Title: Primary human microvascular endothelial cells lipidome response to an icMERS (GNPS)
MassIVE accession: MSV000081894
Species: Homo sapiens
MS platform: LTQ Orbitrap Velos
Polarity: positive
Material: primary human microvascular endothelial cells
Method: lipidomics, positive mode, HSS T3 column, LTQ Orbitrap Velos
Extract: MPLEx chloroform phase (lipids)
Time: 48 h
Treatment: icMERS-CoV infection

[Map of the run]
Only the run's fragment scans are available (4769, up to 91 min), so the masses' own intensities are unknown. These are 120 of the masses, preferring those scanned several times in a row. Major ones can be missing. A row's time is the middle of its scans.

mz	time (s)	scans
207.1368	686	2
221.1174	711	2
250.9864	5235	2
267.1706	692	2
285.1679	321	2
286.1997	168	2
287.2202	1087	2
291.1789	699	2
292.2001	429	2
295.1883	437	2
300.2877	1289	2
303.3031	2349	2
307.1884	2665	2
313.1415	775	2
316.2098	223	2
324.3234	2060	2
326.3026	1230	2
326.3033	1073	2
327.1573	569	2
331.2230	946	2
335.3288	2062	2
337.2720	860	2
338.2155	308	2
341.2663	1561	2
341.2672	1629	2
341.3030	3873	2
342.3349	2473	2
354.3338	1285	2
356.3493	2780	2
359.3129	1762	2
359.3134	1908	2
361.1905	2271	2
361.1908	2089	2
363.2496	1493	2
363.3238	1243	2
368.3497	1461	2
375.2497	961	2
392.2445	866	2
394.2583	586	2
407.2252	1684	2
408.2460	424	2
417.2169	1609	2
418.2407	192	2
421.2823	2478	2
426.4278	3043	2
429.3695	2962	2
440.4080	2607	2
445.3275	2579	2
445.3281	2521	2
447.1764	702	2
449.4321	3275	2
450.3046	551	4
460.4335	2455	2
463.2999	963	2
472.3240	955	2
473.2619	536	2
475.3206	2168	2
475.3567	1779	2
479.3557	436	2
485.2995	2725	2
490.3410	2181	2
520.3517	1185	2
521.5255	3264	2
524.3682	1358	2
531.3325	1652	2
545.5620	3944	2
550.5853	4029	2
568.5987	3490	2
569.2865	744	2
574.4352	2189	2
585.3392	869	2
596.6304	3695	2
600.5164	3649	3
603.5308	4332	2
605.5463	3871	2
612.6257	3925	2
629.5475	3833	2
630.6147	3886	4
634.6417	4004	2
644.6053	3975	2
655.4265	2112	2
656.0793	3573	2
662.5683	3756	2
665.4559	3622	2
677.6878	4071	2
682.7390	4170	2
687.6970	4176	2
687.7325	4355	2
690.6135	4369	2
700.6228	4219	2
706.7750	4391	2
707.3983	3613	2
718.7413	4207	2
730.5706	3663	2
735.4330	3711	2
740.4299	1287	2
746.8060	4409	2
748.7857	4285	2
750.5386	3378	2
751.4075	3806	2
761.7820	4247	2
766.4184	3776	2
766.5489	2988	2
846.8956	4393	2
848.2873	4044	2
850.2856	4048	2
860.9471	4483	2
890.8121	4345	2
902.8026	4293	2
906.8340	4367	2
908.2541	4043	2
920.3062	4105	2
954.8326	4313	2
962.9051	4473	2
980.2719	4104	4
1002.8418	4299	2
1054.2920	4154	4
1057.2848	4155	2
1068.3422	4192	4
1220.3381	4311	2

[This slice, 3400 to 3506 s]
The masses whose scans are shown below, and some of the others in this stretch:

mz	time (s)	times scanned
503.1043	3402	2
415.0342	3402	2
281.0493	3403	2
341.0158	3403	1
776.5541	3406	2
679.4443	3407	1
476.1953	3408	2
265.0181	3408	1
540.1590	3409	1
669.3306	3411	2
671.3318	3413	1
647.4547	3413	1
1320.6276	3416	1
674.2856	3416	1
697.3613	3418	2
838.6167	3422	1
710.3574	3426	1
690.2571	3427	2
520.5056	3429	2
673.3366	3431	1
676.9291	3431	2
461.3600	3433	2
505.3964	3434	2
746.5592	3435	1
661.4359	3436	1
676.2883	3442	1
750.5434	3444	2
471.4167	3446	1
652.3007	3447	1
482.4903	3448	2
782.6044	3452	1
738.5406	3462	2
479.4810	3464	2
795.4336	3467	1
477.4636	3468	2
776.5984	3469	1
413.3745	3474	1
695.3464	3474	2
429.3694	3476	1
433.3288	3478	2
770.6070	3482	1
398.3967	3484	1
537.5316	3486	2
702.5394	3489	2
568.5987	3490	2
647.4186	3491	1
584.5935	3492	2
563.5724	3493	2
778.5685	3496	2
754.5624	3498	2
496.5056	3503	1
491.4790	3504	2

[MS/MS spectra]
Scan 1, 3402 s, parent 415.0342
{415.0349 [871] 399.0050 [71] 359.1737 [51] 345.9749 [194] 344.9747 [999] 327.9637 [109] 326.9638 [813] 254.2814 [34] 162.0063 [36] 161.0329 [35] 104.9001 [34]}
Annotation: Likely inorganic or metal-containing ion.

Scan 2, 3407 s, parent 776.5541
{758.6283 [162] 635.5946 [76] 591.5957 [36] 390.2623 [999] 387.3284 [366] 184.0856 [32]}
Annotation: Probably PE 40:5, C45H80NO8P, as [M+H-H2O]+.
Peak assignments:
- 390.2623 C23H36NO4+

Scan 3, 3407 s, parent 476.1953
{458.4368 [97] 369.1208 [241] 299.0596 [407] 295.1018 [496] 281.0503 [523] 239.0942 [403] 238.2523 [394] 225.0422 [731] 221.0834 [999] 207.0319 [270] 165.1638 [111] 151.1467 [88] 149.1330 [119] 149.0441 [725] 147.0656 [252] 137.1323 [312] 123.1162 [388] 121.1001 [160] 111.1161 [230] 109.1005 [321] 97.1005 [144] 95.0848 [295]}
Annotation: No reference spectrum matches. No confident formula. Low-mass fragments fit 151.1467 C11H19+, 147.0656 C7H7N4+, 137.1323 C10H17+, 123.1162 C9H15+, 121.1001 C9H13+, 111.1161 C8H15+, 109.1005 C8H13+, 97.1005 C7H13+, 95.0848 C7H11+.

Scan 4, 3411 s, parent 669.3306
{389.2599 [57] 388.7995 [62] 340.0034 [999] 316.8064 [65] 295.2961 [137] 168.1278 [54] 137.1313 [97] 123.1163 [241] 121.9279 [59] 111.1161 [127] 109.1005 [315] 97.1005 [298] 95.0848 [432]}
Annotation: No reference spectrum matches. No confident formula. Low-mass fragments fit 137.1313 C10H17+, 123.1163 C9H15+, 111.1161 C8H15+, 109.1005 C8H13+, 97.1005 C7H13+, 95.0848 C7H11+.

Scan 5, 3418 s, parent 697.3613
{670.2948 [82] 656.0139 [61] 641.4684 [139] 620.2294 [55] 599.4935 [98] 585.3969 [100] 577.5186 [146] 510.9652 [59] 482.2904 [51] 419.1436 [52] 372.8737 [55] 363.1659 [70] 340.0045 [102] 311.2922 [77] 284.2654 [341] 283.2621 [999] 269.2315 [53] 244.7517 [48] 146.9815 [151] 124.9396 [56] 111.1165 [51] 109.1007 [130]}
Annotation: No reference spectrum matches. No confident formula. Low-mass fragments fit 111.1165 C8H15+, 109.1007 C8H13+.

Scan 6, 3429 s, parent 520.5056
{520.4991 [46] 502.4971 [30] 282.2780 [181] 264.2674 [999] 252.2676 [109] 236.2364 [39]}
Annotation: [M+H-H2O]+ of Cer 18:1;O2/16:0, C34H67NO3 (rule-based lipid annotation). Double-bond positions are not determined.
Peak assignments:
- 282.2780 C18H36NO+
- 264.2674 C18H34N+
- 252.2676 C17H34N+

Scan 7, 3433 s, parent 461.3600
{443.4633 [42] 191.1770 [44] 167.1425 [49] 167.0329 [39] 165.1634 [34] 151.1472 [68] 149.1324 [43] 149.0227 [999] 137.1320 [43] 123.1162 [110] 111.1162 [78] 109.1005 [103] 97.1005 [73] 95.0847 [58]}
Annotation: C29H49O4+; most likely C29H48O4 as [M+H]+. No structure assigned.
Peak assignments:
- 167.1425 C11H19O+
- 151.1472 C11H19+
- 149.1324 C11H17+
- 149.0227 C8H5O3+
- 137.1320 C10H17+
- 123.1162 C9H15+
- 111.1162 C8H15+
- 109.1005 C8H13+
- 97.1005 C7H13+
- 95.0847 C7H11+
Structure candidates for C29H48O4 [M+H]+, most likely first:
- 1-O-decyl 2-O-undecyl benzene-1,2-dicarboxylate, CCCCCCCCCCCOC(=O)c1ccccc1C(=O)OCCCCCCCCCC: 0.19
- 2-henicosoxycarbonylbenzoic acid, CCCCCCCCCCCCCCCCCCCCCOC(=O)c1ccccc1C(=O)O: 0.07
- 1-O-decyl 2-O-(9-methyldecyl) benzene-1,2-dicarboxylate, CCCCCCCCCCOC(=O)c1ccccc1C(=O)OCCCCCCCCC(C)C: 0.03
- not listed: 0.71

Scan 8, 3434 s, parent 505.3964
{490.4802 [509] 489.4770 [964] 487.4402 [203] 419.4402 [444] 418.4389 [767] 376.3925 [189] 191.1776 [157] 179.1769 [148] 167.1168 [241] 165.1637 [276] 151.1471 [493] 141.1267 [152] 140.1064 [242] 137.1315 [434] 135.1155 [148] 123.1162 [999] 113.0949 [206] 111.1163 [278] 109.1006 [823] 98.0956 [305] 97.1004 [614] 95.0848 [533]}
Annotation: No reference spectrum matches. No confident formula. Low-mass fragments fit 151.1471 C11H19+, 141.1267 C9H17O+, 140.1064 C8H14NO+, 137.1315 C10H17+, 135.1155 C10H15+, 123.1162 C9H15+, 111.1163 C8H15+, 109.1006 C8H13+, 98.0956 C6H12N+, 97.1004 C7H13+, 95.0848 C7H11+.

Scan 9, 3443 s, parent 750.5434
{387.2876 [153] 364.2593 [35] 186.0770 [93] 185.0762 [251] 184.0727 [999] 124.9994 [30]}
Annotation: Tentative composition C43H77NO7P+. Class: Glycerophospholipids.
Peak assignments:
- 387.2876 C25H39O3+
- 184.0727 C5H15NO4P+

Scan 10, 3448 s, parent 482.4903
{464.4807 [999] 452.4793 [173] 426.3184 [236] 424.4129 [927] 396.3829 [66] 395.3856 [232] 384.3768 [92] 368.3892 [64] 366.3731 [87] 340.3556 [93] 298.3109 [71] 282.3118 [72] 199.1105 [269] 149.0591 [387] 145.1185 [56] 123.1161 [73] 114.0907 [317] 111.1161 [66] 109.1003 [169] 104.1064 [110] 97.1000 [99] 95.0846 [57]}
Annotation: Ion C31H64NO2+; neutral C31H63NO2, RDBE 1; structure open.
Peak assignments:
- 464.4807 C31H62NO+
- 452.4793 C30H62NO+
- 424.4129 C27H54NO2+
- 396.3829 C25H50NO2+
- 395.3856 C26H51O2+
- 340.3556 C22H46NO+
- 123.1161 C9H15+
- 114.0907 C6H12NO+
- 111.1161 C8H15+
- 109.1003 C8H13+
- 104.1064 C5H14NO+
- 97.1000 C7H13+
- 95.0846 C7H11+

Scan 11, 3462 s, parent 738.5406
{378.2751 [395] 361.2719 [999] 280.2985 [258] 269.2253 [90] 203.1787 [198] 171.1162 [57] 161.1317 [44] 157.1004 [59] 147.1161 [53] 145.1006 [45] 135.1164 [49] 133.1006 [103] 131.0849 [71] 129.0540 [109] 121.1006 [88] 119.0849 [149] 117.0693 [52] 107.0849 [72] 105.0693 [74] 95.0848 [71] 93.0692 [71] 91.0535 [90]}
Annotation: The ion is C42H77NO7P+.
Peak assignments:
- 378.2751 C19H41NO4P+
- 361.2719 C23H37O3+
- 280.2985 C19H38N+
- 269.2253 C20H29+
- 203.1787 C15H23+
- 171.1162 C13H15+
- 161.1317 C12H17+
- 157.1004 C12H13+
- 147.1161 C11H15+
- 145.1006 C11H13+
- 135.1164 C10H15+
- 133.1006 C10H13+
- 131.0849 C10H11+
- 129.0540 C6H9O3+
- 121.1006 C9H13+
- 119.0849 C9H11+
- 117.0693 C9H9+
- 107.0849 C8H11+
- 105.0693 C8H9+
- 95.0848 C7H11+
- 93.0692 C7H9+
- 91.0535 C7H7+

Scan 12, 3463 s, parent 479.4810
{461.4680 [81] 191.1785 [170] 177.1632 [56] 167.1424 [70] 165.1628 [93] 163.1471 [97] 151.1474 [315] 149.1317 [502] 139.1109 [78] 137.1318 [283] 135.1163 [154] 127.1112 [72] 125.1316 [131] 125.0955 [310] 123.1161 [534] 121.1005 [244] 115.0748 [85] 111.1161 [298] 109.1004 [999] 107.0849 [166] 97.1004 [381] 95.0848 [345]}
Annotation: Tentative composition C32H63O2+. A better scan would help confirm this.
Peak assignments:
- 461.4680 C32H61O+
- 191.1785 C14H23+
- 177.1632 C13H21+
- 167.1424 C11H19O+
- 165.1628 C12H21+
- 163.1471 C12H19+
- 151.1474 C11H19+
- 149.1317 C11H17+
- 139.1109 C9H15O+
- 137.1318 C10H17+
- 135.1163 C10H15+
- 127.1112 C8H15O+
- 125.1316 C9H17+
- 125.0955 C8H13O+
- 123.1161 C9H15+
- 121.1005 C9H13+
- 115.0748 C6H11O2+
- 111.1161 C8H15+
- 109.1004 C8H13+
- 107.0849 C8H11+
- 97.1004 C7H13+
- 95.0848 C7H11+

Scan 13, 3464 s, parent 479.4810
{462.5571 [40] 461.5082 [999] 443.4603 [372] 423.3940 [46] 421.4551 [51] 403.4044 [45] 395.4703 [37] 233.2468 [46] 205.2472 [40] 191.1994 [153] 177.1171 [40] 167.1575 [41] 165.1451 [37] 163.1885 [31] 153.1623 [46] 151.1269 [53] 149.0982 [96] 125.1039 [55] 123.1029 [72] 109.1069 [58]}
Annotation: Tentative composition C32H63O2+. A better scan would help confirm this. Much of the strong signal is not assigned to this ion.

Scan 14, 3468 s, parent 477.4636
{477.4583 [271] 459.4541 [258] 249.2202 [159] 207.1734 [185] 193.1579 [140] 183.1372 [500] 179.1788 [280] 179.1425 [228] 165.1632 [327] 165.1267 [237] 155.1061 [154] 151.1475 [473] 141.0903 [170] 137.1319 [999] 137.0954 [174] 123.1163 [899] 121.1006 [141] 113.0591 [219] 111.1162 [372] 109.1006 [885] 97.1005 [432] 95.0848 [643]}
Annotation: The ion is C32H61O2+.
Peak assignments:
- 459.4541 C32H59O+
- 249.2202 C17H29O+
- 207.1734 C14H23O+
- 193.1579 C13H21O+
- 183.1372 C11H19O2+
- 179.1788 C13H23+
- 179.1425 C12H19O+
- 165.1632 C12H21+
- 165.1267 C11H17O+
- 155.1061 C9H15O2+
- 151.1475 C11H19+
- 141.0903 C8H13O2+
- 137.1319 C10H17+
- 137.0954 C9H13O+
- 123.1163 C9H15+
- 121.1006 C9H13+
- 113.0591 C6H9O2+
- 111.1162 C8H15+
- 109.1006 C8H13+
- 97.1005 C7H13+
- 95.0848 C7H11+

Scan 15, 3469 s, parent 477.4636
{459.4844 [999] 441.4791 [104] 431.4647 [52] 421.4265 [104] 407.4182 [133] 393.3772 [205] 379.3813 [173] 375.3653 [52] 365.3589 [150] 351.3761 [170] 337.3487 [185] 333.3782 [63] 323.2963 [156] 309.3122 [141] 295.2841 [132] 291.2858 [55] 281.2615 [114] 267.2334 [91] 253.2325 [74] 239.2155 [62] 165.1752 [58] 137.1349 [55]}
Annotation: The ion is C32H61O2+. A better scan would help confirm this. Much of the strong signal is not assigned to this ion.

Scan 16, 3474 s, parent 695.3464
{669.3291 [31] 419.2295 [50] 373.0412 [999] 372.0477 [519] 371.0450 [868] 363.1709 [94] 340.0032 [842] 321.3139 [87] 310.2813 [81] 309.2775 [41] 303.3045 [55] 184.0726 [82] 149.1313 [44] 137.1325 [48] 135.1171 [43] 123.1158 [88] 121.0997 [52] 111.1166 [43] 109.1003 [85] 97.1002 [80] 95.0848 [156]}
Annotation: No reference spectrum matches. No confident formula. Low-mass fragments fit 123.1158 C9H15+, 109.1003 C8H13+, 97.1002 C7H13+, 95.0848 C7H11+.

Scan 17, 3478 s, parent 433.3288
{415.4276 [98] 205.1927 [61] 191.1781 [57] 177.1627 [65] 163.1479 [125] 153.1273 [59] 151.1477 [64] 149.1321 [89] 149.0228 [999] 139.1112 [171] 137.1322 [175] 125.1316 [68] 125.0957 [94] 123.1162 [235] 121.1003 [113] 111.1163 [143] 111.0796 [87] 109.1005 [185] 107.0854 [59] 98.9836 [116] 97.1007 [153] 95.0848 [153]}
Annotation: C27H45O4+; most likely C27H44O4 as [M+H]+. No structure assigned.
Peak assignments:
- 191.1781 C14H23+
- 177.1627 C13H21+
- 163.1479 C12H19+
- 153.1273 C10H17O+
- 151.1477 C11H19+
- 149.1321 C11H17+
- 149.0228 C8H5O3+
- 139.1112 C9H15O+
- 137.1322 C10H17+
- 125.1316 C9H17+
- 125.0957 C8H13O+
- 123.1162 C9H15+
- 121.1003 C9H13+
- 111.1163 C8H15+
- 111.0796 C7H11O+
- 109.1005 C8H13+
- 107.0854 C8H11+
- 97.1007 C7H13+
- 95.0848 C7H11+

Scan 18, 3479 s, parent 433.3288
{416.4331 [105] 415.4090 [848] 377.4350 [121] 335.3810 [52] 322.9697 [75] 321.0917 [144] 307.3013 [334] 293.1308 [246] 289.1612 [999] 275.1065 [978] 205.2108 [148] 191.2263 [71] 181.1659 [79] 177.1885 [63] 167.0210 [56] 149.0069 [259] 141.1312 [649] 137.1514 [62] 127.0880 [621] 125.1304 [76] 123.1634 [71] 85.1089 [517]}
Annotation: The ion is C27H45O4+. A better scan would help confirm this. Much of the strong signal is not assigned to this ion.

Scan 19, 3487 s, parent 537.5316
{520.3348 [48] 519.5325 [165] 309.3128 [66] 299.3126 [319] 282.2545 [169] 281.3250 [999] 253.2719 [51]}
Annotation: The ion is C34H69N2O2+. A better scan would help confirm this. Much of the strong signal is not assigned to this ion.

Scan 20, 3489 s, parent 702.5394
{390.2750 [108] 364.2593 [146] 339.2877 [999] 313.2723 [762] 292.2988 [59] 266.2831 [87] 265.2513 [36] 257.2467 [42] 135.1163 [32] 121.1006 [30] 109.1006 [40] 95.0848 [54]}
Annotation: The ion is C39H77NO7P+.
Peak assignments:
- 390.2750 C20H41NO4P+
- 364.2593 C18H39NO4P+
- 339.2877 C21H39O3+
- 313.2723 C19H37O3+
- 292.2988 C20H38N+
- 266.2831 C18H36N+
- 257.2467 C16H33O2+
- 95.0848 C7H11+

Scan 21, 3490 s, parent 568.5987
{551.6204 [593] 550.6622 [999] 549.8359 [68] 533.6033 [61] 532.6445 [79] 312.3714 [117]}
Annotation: Tentative composition C37H78NO2+. A better scan would help confirm this.

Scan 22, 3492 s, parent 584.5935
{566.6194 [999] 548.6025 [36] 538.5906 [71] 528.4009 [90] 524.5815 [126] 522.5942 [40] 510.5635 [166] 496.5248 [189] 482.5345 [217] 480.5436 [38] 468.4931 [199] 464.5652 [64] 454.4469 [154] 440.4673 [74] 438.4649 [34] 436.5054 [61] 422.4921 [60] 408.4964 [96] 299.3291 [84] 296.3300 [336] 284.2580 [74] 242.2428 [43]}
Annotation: Tentative composition C37H78NO3+.

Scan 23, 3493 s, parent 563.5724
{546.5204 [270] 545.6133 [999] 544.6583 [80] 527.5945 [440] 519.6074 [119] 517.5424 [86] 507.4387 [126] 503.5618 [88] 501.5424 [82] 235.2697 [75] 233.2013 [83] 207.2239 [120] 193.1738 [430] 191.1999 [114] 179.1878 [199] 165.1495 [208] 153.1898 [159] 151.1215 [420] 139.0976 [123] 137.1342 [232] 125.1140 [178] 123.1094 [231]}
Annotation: The ion is C38H75O2+. A better scan would help confirm this. Much of the strong signal is not assigned to this ion.

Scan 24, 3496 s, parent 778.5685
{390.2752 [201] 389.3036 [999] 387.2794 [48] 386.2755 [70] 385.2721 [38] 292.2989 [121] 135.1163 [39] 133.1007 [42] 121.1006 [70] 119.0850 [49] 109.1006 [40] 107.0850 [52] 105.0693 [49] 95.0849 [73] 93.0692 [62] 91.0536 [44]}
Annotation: The ion is C45H81NO7P+. Class: Glycerophospholipids.
Peak assignments:
- 390.2752 C20H41NO4P+
- 389.3036 C25H41O3+
- 292.2989 C20H38N+
- 133.1007 C10H13+
- 121.1006 C9H13+
- 119.0850 C9H11+
- 107.0850 C8H11+
- 105.0693 C8H9+
- 95.0849 C7H11+
- 93.0692 C7H9+
- 91.0536 C7H7+

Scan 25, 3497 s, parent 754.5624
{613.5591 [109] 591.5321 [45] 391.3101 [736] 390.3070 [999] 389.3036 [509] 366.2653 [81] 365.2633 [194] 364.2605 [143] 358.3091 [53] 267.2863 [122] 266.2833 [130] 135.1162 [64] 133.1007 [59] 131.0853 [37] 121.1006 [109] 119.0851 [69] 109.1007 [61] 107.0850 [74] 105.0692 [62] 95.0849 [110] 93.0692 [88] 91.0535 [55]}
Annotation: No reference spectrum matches. No confident formula. Low-mass fragments fit 135.1162 C10H15+, 133.1007 C10H13+, 121.1006 C9H13+, 119.0851 C9H11+, 109.1007 C8H13+, 107.0850 C8H11+, 105.0692 C8H9+, 95.0849 C7H11+, 93.0692 C7H9+, 91.0535 C7H7+.

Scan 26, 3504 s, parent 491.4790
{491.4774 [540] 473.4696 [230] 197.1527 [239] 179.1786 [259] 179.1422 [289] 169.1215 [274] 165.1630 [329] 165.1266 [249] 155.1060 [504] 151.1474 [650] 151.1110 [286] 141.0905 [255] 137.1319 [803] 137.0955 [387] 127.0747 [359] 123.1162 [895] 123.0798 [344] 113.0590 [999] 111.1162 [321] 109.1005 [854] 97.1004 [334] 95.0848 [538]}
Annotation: Tentative composition C33H63O2+.
Peak assignments:
- 491.4774 precursor
- 473.4696 C33H61O+
- 197.1527 C12H21O2+
- 179.1786 C13H23+
- 179.1422 C12H19O+
- 169.1215 C10H17O2+
- 165.1630 C12H21+
- 165.1266 C11H17O+
- 155.1060 C9H15O2+
- 151.1474 C11H19+
- 151.1110 C10H15O+
- 141.0905 C8H13O2+
- 137.1319 C10H17+
- 137.0955 C9H13O+
- 127.0747 C7H11O2+
- 123.1162 C9H15+
- 123.0798 C8H11O+
- 113.0590 C6H9O2+
- 111.1162 C8H15+
- 109.1005 C8H13+
- 97.1004 C7H13+
- 95.0848 C7H11+

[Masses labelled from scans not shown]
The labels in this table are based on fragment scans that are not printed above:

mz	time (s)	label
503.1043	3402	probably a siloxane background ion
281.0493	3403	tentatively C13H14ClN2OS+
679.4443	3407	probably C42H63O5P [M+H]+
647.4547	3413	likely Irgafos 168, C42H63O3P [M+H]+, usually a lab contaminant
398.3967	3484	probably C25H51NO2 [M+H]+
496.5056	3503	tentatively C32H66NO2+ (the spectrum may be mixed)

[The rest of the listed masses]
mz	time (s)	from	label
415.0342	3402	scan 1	probably an inorganic or metal-containing ion
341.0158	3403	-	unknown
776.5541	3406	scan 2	likely PE 40:5, C45H80NO8P [M+H-H2O]+
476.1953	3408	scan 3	unknown
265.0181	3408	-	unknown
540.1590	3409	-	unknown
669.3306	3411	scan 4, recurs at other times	unknown (perhaps background, or a peak's tail)
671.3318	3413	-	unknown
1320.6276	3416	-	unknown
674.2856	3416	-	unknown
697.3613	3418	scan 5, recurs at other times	unknown (perhaps background, or a peak's tail)
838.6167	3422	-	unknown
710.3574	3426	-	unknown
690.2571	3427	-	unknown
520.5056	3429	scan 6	Cer 18:1;O2/16:0, C34H67NO3 [M+H-H2O]+
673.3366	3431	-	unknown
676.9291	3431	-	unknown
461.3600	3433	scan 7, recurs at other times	probably C29H48O4 [M+H]+ (perhaps background, or a peak's tail)
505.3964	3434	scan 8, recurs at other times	unknown (perhaps background, or a peak's tail)
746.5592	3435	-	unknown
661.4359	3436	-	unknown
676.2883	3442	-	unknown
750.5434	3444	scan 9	tentatively C43H77NO7P+
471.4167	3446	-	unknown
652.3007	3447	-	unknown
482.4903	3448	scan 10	C31H64NO2+
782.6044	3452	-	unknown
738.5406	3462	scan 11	C42H77NO7P+
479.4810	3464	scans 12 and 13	tentatively C32H63O2+
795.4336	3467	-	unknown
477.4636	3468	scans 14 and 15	C32H61O2+
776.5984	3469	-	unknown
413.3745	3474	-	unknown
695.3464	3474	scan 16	unknown
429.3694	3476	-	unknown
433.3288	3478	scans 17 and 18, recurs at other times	probably C27H44O4 [M+H]+ (perhaps background, or a peak's tail)
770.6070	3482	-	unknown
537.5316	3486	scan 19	probably C34H69N2O2+ (the spectrum may be mixed)
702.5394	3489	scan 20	C39H77NO7P+
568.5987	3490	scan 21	tentatively C37H78NO2+
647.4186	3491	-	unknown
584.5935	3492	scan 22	tentatively C37H78NO3+
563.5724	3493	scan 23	probably C38H75O2+ (the spectrum may be mixed)
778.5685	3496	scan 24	C45H81NO7P+
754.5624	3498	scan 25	unknown
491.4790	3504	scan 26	tentatively C33H63O2+